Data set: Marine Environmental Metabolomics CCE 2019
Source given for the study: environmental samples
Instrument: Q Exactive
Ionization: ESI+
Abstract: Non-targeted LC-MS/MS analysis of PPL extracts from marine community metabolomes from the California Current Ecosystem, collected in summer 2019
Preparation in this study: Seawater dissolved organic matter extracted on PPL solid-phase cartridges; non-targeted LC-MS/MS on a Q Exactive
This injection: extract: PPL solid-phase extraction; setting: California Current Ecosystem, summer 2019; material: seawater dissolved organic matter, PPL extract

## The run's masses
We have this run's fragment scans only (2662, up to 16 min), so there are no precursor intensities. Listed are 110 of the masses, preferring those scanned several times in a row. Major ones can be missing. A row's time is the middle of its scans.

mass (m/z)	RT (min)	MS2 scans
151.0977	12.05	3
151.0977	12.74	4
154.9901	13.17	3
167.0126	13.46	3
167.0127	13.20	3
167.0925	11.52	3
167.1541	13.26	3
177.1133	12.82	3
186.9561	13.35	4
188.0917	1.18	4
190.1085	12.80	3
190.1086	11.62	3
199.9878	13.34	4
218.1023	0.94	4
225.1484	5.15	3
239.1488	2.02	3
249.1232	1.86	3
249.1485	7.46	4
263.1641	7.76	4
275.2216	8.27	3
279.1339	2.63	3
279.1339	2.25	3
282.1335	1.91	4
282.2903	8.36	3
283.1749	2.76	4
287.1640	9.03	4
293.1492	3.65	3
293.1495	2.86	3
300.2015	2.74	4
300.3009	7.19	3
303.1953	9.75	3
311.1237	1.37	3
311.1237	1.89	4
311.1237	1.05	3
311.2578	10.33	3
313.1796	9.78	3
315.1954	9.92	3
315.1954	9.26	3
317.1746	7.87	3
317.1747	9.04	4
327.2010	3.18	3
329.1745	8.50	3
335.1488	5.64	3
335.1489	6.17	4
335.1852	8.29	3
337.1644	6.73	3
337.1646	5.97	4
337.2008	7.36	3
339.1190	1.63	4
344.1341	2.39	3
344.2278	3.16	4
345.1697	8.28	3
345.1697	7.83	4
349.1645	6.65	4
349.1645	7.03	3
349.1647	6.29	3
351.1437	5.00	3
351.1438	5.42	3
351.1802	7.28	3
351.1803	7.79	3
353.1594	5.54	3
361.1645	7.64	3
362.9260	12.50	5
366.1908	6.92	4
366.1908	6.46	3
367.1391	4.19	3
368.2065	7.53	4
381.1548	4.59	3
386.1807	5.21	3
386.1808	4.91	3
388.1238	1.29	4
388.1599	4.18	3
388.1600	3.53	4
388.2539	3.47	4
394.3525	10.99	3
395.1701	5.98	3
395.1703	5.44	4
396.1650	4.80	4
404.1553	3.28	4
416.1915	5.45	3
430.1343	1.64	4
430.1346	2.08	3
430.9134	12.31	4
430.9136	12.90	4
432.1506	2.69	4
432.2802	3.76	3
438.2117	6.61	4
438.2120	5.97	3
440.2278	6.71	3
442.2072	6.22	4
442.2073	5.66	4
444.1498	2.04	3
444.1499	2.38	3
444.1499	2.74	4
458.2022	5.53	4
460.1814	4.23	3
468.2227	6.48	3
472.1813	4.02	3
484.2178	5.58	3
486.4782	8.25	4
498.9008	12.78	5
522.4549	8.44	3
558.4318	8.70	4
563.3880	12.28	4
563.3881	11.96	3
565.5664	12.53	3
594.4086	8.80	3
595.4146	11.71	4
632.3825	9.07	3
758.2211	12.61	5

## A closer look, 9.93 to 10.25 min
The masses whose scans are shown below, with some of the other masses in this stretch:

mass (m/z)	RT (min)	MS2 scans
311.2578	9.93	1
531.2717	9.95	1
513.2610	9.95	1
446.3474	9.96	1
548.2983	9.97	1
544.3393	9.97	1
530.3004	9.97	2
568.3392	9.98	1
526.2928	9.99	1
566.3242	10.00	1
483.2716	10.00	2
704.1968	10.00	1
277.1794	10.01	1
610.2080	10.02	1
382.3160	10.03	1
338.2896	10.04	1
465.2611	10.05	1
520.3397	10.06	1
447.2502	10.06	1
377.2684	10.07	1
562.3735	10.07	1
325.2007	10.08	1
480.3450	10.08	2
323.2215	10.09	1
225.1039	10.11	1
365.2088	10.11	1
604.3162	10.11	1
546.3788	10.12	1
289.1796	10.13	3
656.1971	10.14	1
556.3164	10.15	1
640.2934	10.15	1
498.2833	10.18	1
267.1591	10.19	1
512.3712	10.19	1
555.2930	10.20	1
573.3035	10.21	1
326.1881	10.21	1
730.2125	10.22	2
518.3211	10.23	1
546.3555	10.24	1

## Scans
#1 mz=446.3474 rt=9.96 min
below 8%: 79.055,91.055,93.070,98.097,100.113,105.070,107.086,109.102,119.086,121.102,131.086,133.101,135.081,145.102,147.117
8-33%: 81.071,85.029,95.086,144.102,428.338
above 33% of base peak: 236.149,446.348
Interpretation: C24H48NO6+; most likely C24H47NO6 as [M+H]+. No structure assigned.
Assigned peaks:
79.055: C6H7+
81.071: C6H9+
85.029: C4H5O2+
91.055: C7H7+
93.070: C7H9+
95.086: C7H11+
98.097: C6H12N+
100.113: C6H14N+
105.070: C8H9+
107.086: C8H11+
109.102: C8H13+
119.086: C9H11+
131.086: C10H11+
135.081: C9H11O+
144.102: C7H14NO2+
147.117: C11H15+
236.149: C10H22NO5+
428.338: C24H46NO5+
446.348: C24H48NO6+ (precursor)

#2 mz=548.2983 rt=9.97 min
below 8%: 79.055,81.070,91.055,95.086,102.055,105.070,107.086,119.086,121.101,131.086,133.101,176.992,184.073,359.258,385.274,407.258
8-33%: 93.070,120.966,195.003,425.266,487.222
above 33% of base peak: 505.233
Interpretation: Composition C26H47NO9P+; not identified further. This scan alone may not settle the call. Some main peaks are unassigned, so the spectrum may be mixed.

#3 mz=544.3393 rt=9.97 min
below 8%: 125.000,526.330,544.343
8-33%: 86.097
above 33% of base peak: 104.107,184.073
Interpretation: lysophosphatidylcholine; LPC 20:4; C28H50NO7P; [M+H]+.
Assigned peaks:
86.097: C5H12N+
104.107: C5H14NO+
125.000: C2H6O4P+
184.073: C5H15NO4P+
526.330: C28H49NO6P+
544.343: C28H51NO7P+ (precursor)

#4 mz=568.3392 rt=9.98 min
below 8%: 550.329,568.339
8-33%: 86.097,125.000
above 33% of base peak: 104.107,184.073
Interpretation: [M+H]+ of LPC 22:6, C30H50NO7P (rule-based lipid annotation). The chain is known only by its carbons and double bonds.
Assigned peaks:
86.097: C5H12N+
104.107: C5H14NO+
125.000: C2H6O4P+
184.073: C5H15NO4P+
568.339: C30H51NO7P+ (precursor)

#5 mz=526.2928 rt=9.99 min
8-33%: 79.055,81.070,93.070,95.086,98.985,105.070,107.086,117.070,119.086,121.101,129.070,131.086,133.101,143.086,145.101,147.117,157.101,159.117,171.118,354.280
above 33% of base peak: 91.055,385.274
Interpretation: [M+H]+ of LPE 22:6, C27H44NO7P (rule-based lipid annotation).
Assigned peaks:
79.055: C6H7+
81.070: C6H9+
91.055: C7H7+
93.070: C7H9+
95.086: C7H11+
98.985: H4O4P+
105.070: C8H9+
107.086: C8H11+
117.070: C9H9+
119.086: C9H11+
129.070: C10H9+
131.086: C10H11+
143.086: C11H11+
147.117: C11H15+
157.101: C12H13+
159.117: C12H15+
171.118: C13H15+
354.280: C24H36NO+

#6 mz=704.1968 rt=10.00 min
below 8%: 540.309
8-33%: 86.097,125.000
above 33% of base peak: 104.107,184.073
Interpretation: Low-mass fragments fit 104.107 C5H14NO+, 86.097 C5H12N+. Commonly read as 104.107 (choline), though other structures fit.

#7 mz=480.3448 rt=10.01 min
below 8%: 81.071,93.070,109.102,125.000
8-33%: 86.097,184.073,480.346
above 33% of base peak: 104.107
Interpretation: Probably LPC O-16:1, C24H50NO6P, as [M+H]+.
Assigned peaks:
81.071: C6H9+
86.097: C5H12N+
104.107: C5H14NO+
125.000: C2H6O4P+
184.073: C5H15NO4P+
480.346: C24H51NO6P+ (precursor)

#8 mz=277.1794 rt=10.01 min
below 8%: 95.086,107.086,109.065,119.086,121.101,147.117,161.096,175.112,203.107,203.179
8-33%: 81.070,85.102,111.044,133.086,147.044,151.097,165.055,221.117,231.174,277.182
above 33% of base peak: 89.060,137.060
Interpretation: C17H25O3+; most likely C17H24O3 as [M+H]+. No structure assigned.
Candidates for C17H24O3 [M+H]+, with the chance of each:
16% 3,5-Di-tert-butyl-4-hydroxycinnamic acid, (E)-, CC(C)(C)c1cc(C=CC(=O)O)cc(C(C)(C)C)c1O
84% other
Assigned peaks:
81.070: C6H9+
85.102: C6H13+
95.086: C7H11+
107.086: C8H11+
109.065: C7H9O+
111.044: C6H7O2+
119.086: C9H11+
137.060: C8H9O2+
147.044: C9H7O2+
147.117: C11H15+
161.096: C11H13O+
165.055: C9H9O3+
175.112: C12H15O+
203.107: C13H15O2+
203.179: C15H23+
221.117: C13H17O3+
231.174: C16H23O+
277.182: C17H25O3+ (precursor)

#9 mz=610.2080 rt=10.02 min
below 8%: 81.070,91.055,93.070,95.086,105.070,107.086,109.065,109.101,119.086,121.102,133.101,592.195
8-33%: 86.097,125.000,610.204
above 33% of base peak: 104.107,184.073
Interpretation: Tentative formulas, best first: C35H32NO9+, score 0.74. The first would be C35H31NO9 as [M+H]+. If C35H32NO9+: fragment formulas: 107.086 C8H11+, 104.107 C5H14NO+, 95.086 C7H11+, 93.070 C7H9+, 91.055 C7H7+, 86.097 C5H12N+, 81.070 C6H9+.

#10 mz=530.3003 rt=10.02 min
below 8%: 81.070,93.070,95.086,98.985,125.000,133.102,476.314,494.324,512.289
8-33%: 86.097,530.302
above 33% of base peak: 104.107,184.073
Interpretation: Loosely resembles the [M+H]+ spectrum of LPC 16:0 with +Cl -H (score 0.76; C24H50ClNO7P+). Low-mass fragments fit 104.107 C5H14NO+, 86.097 C5H12N+. Commonly read as 104.107 (choline), though other structures fit.

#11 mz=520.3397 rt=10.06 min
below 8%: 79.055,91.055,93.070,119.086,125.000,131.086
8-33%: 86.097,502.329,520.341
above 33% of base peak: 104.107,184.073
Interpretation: lysophosphatidylcholine; LPC 18:2; C26H50NO7P; [M+H]+.
Assigned peaks:
86.097: C5H12N+
104.107: C5H14NO+
125.000: C2H6O4P+
184.073: C5H15NO4P+
520.341: C26H51NO7P+ (precursor)

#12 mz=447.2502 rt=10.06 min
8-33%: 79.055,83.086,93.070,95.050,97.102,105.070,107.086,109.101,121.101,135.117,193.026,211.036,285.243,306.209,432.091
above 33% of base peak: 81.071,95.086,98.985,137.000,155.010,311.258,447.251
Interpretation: Ion formula probably C22H40O7P+.
Assigned peaks:
79.055: C6H7+
81.071: C6H9+
83.086: C6H11+
93.070: C7H9+
95.050: C6H7O+
95.086: C7H11+
97.102: C7H13+
98.985: H4O4P+
105.070: C8H9+
107.086: C8H11+
109.101: C8H13+
135.117: C10H15+
137.000: C3H6O4P+
155.010: C3H8O5P+
193.026: C6H10O5P+
211.036: C6H12O6P+
285.243: C17H33O3+
311.258: C19H35O3+
447.251: C22H40O7P+ (precursor)

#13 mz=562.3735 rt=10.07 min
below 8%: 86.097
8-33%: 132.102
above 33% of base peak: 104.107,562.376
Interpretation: Tentatively LDGCC 22:6, CCC=CCC=CCC=CCC=CCC=CCC=CCCC(=O)OCC(O)COC(OCC[N+](C)(C)C)C(=O)[O-] or a related isomer (C32H51NO7, [M+H]+).
Assigned peaks:
86.097: C5H12N+
104.107: C5H14NO+
132.102: C6H14NO2+
562.376: C32H52NO7+ (precursor)

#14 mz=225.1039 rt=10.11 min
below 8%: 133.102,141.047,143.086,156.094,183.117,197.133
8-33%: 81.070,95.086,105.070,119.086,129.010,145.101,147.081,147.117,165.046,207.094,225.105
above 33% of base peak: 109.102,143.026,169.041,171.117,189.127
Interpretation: C13H18ClO+; most likely C13H17ClO as [M+H]+. No structure assigned.
Assigned peaks:
81.070: C6H9+
95.086: C7H11+
105.070: C8H9+
109.102: C8H13+
119.086: C9H11+
129.010: C6H6ClO+
141.047: C8H10Cl+
143.026: C7H8ClO+
143.086: C11H11+
147.081: C10H11O+
147.117: C11H15+
165.046: C10H10Cl+
169.041: C9H10ClO+
171.117: C13H15+
189.127: C13H17O+
207.094: C13H16Cl+
225.105: C13H18ClO+ (precursor)

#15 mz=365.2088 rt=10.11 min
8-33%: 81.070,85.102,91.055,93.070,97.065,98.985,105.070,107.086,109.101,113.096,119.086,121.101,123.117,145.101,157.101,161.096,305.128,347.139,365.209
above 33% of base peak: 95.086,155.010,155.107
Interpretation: Low-mass fragments fit 123.117 C9H15+, 119.086 C9H11+, 113.096 C7H13O+, 109.101 C8H13+, 107.086 C8H11+, 105.070 C8H9+, 97.065 C6H9O+, 95.086 C7H11+, 93.070 C7H9+, 91.055 C7H7+, 85.102 C6H13+, 81.070 C6H9+.

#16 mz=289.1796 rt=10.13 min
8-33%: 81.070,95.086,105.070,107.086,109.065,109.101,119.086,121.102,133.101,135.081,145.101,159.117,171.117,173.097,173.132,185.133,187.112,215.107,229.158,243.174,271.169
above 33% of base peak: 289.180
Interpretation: Composition C18H25O3+; not identified further.
Assigned peaks:
81.070: C6H9+
95.086: C7H11+
105.070: C8H9+
107.086: C8H11+
109.065: C7H9O+
109.101: C8H13+
119.086: C9H11+
135.081: C9H11O+
159.117: C12H15+
171.117: C13H15+
173.097: C12H13O+
173.132: C13H17+
185.133: C14H17+
187.112: C13H15O+
215.107: C14H15O2+
229.158: C16H21O+
243.174: C17H23O+
271.169: C18H23O2+
289.180: C18H25O3+ (precursor)

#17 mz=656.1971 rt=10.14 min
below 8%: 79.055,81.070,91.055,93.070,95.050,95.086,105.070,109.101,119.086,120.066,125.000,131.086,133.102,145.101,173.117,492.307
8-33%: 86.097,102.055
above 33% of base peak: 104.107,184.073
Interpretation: Tentative formulas, best first: C32H34NO14+, score 0.79. If C32H34NO14+: assigned product ions: 119.086 C9H11+, 105.070 C8H9+, 91.055 C7H7+, 81.070 C6H9+.

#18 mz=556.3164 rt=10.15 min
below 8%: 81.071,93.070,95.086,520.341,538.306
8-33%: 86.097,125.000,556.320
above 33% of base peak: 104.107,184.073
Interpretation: Low-mass fragments fit 104.107 C5H14NO+, 86.097 C5H12N+. Commonly read as 104.107 (choline), though other structures fit.

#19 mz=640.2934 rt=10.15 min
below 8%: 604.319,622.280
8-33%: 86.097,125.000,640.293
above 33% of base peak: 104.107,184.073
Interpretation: Tentative formulas, best first: C24H51NO16P+, score 0.64; C29H47NNaO13+, score 0.35. The first would be C24H50NO16P as [M+H]+. If C24H51NO16P+: assigned ions: 184.073 C5H15NO4P+, 125.000 C2H6O4P+, 104.107 C5H14NO+, 86.097 C5H12N+.

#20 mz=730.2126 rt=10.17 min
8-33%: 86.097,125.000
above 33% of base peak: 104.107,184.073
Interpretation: Low-mass fragments fit 104.107 C5H14NO+, 86.097 C5H12N+. Commonly read as 104.107 (choline), though other structures fit.

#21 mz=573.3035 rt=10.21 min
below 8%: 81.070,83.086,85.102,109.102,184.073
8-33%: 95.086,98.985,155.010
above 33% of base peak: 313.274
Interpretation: Composition C25H50O12P+; not identified further. This scan alone may not settle the call.

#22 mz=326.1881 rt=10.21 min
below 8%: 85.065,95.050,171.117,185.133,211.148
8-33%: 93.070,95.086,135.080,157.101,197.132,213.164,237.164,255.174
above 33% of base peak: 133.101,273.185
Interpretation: Low-mass fragments fit 135.080 C9H11O+, 95.086 C7H11+, 93.070 C7H9+.

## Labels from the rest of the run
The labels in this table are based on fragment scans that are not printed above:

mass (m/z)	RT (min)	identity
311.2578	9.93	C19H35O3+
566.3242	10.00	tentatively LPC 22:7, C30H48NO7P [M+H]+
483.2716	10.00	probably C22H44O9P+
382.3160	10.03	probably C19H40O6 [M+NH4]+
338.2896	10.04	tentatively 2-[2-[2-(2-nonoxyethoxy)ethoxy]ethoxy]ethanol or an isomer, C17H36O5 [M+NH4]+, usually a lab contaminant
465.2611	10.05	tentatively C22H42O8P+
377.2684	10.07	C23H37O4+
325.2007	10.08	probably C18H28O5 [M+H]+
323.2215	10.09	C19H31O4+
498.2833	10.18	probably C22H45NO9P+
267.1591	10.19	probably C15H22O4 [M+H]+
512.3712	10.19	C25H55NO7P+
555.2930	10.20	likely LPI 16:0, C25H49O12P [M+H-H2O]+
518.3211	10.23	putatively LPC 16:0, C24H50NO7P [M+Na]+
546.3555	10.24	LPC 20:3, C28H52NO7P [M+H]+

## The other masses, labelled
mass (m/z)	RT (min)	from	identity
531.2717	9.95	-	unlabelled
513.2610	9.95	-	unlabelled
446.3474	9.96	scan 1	probably C24H47NO6 [M+H]+
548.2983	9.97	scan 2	probably C26H47NO9P+ (the spectrum may be mixed)
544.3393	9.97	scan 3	LPC 20:4, C28H50NO7P [M+H]+
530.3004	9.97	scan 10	unlabelled
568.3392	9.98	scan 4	LPC 22:6, C30H50NO7P [M+H]+
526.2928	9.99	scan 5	LPE 22:6, C27H44NO7P [M+H]+
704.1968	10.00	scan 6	unlabelled
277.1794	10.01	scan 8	probably C17H24O3 [M+H]+
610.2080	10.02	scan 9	unlabelled
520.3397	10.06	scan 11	LPC 18:2, C26H50NO7P [M+H]+
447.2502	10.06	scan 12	tentatively C22H40O7P+
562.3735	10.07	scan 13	tentatively LDGCC 22:6 or an isomer, C32H51NO7 [M+H]+
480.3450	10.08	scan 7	likely LPC O-16:1, C24H50NO6P [M+H]+
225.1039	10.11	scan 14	probably C13H17ClO [M+H]+
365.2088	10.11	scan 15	unlabelled
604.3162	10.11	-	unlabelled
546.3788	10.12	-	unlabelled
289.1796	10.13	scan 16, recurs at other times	C18H25O3+ (perhaps background, or a peak's tail)
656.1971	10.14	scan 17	unlabelled
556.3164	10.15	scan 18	unlabelled
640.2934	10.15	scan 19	unlabelled
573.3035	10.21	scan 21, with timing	probably [M+H]+ of the molecule that gives 555.2930 (likely LPI 16:0)
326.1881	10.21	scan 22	unlabelled
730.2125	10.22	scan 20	unlabelled

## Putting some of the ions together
- At 10.20 min, 2 masses probably come from one molecule, likely LPI 16:0 (C25H49O12P): 555.2930 [M+H-H2O]+ and 573.3035 [M+H]+.